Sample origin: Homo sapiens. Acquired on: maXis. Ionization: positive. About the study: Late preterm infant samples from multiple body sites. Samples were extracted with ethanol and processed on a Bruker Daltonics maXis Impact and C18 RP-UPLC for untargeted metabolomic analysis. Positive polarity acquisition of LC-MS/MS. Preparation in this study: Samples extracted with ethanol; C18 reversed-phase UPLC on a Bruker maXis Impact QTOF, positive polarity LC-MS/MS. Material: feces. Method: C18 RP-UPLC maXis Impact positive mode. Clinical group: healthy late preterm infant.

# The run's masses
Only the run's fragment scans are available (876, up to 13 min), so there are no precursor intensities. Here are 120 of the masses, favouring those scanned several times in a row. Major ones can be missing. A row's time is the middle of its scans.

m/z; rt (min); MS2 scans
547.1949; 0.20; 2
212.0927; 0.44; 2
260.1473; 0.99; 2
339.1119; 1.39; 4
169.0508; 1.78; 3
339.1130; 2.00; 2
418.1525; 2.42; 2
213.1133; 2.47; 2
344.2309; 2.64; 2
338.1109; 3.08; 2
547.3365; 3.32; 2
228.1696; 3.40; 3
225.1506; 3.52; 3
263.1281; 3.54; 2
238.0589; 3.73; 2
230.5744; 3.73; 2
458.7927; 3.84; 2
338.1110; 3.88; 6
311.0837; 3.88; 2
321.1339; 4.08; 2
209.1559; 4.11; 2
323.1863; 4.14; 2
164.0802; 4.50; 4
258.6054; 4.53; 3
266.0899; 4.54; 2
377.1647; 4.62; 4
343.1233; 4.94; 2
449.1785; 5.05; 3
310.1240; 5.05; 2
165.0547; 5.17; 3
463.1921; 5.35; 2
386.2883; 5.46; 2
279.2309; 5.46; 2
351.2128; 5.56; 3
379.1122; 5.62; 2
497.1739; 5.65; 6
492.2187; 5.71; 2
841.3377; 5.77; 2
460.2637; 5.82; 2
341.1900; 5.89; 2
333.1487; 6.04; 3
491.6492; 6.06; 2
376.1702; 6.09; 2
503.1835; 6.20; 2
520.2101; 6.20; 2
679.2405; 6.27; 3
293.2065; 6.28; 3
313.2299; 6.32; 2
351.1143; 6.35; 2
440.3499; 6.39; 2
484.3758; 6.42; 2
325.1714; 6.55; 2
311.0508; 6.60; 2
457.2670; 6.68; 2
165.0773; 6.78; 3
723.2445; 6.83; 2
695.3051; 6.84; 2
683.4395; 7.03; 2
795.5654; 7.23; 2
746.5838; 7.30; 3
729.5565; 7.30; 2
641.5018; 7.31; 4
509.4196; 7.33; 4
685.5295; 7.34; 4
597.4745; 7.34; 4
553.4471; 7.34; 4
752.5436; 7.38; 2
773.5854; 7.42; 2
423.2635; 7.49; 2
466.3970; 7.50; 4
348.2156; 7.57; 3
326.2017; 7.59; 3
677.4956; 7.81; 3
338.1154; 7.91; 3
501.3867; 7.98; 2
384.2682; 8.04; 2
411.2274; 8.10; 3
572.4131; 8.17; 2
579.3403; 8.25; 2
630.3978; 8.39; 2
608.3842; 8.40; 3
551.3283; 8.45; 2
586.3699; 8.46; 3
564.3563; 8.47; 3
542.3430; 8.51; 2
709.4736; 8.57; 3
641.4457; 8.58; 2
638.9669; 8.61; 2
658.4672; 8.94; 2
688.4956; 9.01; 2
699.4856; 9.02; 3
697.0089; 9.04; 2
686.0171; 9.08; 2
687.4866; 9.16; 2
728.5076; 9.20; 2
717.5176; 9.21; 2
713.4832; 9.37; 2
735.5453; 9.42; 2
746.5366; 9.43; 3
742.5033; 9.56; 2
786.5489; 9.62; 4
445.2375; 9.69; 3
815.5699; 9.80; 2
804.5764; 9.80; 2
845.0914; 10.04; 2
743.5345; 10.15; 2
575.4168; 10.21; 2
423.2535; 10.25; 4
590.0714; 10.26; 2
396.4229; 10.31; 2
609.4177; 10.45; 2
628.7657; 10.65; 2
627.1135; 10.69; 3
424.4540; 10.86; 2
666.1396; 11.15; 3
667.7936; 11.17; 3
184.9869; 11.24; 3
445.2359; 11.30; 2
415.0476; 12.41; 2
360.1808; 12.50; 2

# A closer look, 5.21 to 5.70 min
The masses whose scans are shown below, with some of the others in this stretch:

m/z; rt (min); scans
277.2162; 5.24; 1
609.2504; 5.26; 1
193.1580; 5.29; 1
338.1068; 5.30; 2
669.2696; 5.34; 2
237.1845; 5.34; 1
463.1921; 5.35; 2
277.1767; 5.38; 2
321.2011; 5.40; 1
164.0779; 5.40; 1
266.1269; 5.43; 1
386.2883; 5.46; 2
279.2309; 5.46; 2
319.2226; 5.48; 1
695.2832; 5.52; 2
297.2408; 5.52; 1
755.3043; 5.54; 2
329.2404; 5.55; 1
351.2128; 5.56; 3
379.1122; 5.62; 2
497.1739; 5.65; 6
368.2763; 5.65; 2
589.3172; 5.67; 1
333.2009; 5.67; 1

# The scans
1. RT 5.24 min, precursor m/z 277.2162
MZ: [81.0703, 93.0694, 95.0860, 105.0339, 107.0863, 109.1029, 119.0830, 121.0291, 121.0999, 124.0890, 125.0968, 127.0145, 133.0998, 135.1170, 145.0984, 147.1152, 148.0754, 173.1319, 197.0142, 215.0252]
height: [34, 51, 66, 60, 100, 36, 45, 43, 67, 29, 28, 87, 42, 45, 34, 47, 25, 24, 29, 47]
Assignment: Best ion formula, uncertain: C18H29O2+. (p = 0.88)

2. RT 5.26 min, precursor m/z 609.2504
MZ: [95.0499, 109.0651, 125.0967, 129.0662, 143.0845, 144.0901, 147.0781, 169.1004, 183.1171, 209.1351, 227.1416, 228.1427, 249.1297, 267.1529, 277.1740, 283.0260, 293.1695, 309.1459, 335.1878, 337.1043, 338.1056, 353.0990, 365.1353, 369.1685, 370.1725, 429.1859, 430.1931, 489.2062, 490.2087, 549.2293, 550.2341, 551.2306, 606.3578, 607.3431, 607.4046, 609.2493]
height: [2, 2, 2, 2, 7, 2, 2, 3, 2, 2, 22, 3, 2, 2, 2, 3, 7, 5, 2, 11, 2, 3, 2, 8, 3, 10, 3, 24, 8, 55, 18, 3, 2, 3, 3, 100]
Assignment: Precursor loses C2H4O2 to 549.2293, C6H12O6 to 429.1859.

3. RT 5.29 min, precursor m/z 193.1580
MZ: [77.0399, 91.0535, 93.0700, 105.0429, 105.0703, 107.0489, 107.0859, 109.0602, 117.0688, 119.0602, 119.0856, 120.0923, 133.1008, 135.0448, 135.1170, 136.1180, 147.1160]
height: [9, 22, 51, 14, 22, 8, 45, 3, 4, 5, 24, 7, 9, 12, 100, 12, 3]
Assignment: Small ions: 107.0859 C8H11+, 105.0703 C8H9+, 77.0399 C6H5+.

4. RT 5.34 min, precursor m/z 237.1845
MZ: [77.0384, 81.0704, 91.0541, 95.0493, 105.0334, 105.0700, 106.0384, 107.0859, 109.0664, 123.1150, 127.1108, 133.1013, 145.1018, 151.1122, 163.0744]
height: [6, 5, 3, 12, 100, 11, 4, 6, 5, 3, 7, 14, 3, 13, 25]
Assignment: Best ion formula, uncertain: C15H25O2+. A better scan would help confirm this. (p = 0.70)

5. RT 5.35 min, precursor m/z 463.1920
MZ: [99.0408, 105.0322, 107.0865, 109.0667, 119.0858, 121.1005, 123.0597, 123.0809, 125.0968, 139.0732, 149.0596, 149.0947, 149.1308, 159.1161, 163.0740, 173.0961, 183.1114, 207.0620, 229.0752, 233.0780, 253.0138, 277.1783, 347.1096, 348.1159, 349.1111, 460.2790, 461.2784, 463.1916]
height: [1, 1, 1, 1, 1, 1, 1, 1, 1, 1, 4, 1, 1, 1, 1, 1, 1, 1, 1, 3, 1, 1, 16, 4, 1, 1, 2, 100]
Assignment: Small ions: 109.0667 C7H9O+, 107.0865 C8H11+.

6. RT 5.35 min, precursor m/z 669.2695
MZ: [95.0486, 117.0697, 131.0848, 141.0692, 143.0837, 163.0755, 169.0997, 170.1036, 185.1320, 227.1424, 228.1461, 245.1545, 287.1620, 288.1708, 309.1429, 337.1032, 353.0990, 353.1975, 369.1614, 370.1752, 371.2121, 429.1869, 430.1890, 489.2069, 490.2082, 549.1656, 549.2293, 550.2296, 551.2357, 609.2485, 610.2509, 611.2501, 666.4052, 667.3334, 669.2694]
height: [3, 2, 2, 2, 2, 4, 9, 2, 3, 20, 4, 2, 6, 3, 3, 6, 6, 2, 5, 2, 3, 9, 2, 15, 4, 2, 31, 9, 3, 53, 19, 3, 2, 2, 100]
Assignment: Precursor loses C2H4O2 to 609.2485, C6H12O6 to 489.2069.

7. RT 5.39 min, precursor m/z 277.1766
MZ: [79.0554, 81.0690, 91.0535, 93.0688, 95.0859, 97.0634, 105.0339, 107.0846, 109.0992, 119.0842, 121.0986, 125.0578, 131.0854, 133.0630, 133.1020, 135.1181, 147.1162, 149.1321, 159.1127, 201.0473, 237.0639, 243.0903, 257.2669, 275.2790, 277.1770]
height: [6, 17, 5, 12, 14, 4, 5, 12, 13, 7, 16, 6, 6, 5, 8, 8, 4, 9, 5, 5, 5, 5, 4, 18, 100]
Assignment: Small ions: 135.1181 C10H15+, 95.0859 C7H11+, 79.0554 C6H7+.

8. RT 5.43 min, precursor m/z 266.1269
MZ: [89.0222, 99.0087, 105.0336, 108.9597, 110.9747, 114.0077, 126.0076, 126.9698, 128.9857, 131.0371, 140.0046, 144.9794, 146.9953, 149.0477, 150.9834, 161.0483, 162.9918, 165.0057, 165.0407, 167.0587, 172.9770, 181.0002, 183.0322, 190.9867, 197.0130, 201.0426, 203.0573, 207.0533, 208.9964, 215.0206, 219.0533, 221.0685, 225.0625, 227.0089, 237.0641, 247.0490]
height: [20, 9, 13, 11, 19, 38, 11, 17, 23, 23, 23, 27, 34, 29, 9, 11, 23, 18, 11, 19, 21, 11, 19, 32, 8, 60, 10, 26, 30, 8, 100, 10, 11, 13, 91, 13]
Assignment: Precursor loses C3H9N to 207.0533.

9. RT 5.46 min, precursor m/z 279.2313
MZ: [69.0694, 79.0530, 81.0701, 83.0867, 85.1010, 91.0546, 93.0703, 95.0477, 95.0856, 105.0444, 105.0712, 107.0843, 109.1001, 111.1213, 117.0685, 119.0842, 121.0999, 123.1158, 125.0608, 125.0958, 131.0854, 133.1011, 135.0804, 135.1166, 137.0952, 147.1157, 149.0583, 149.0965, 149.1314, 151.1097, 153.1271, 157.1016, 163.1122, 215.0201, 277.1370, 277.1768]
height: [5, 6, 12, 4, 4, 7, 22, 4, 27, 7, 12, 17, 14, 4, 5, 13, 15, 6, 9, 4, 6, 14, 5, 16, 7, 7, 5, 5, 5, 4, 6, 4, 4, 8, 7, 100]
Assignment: Best ion formula, uncertain: C18H31O2+. A better scan would help confirm this.

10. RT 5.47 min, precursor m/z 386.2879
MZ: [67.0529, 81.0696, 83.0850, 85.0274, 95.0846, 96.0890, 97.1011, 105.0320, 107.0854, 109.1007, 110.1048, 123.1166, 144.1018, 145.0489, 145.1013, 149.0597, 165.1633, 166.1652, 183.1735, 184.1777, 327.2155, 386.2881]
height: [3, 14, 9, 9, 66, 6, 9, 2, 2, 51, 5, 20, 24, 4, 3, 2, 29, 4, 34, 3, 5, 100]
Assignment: Small ions: 97.1011 C7H13+, 83.0850 C6H11+.

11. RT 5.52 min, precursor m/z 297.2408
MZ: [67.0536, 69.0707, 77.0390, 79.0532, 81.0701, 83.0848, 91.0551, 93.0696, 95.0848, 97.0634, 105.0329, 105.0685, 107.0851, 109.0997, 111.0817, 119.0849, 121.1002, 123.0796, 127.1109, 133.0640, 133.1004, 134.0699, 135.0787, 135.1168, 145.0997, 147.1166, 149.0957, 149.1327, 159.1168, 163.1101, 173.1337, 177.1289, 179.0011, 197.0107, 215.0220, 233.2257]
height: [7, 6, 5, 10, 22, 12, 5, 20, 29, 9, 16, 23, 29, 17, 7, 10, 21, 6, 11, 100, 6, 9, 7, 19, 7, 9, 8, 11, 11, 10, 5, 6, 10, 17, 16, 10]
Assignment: Small ions: 91.0551 C7H7+, 83.0848 C6H11+, 81.0701 C6H9+, 77.0390 C6H5+, 69.0707 C5H9+.

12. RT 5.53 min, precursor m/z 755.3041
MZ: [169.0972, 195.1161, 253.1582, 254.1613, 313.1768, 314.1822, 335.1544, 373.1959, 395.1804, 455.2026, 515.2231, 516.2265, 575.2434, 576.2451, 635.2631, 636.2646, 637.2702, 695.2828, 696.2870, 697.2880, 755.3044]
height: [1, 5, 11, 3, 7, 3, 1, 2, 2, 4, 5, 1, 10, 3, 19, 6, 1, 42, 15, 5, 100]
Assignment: Precursor loses C2H4O2 to 695.2828, C6H12O6 to 575.2434.

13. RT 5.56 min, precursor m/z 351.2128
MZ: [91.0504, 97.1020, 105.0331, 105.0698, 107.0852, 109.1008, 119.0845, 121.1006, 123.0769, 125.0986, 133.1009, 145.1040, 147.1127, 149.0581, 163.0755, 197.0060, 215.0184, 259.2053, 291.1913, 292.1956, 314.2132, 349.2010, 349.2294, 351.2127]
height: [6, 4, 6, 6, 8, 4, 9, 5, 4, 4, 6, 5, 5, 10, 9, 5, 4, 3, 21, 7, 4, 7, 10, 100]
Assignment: Precursor loses C2H4O2 to 291.1913. Small ions: 147.1127 C6H15N2O2+, 97.1020 C7H13+.

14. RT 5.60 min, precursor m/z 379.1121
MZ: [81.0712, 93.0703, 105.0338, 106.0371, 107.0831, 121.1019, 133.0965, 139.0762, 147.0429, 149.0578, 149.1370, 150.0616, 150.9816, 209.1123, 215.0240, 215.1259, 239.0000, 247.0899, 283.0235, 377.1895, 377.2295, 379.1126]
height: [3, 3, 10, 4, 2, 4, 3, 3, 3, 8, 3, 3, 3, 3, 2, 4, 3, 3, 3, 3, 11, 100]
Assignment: Small ions: 121.1019 C9H13+, 93.0703 C7H9+, 81.0712 C6H9+.

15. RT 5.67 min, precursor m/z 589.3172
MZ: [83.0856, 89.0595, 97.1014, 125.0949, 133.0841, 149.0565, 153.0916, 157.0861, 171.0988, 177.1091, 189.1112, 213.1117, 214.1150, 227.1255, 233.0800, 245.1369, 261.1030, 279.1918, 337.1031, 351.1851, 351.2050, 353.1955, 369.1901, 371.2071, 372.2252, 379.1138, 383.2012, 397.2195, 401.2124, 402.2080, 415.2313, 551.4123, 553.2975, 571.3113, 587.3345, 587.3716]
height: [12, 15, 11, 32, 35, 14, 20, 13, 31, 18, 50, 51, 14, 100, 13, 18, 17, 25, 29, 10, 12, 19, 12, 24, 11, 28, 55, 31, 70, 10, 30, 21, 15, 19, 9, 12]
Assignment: Precursor loses 2 H2O to 553.2975. Small ions: 97.1014 C7H13+, 89.0595 C4H9O2+, 83.0856 C6H11+.

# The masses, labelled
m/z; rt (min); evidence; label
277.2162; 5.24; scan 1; tentatively C18H29O2+
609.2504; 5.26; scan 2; unknown
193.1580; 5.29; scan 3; unknown
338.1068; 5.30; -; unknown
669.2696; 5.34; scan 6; unknown
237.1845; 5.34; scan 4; tentatively C15H25O2+
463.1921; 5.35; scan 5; unknown
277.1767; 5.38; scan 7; unknown
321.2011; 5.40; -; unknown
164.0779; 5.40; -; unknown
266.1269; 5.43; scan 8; unknown
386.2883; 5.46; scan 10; unknown
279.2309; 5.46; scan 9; tentatively C18H31O2+
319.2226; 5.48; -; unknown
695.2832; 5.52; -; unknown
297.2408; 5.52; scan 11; unknown
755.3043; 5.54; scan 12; unknown
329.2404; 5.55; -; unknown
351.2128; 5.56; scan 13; unknown
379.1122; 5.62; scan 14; unknown
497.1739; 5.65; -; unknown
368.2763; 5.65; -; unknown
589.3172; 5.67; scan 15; unknown
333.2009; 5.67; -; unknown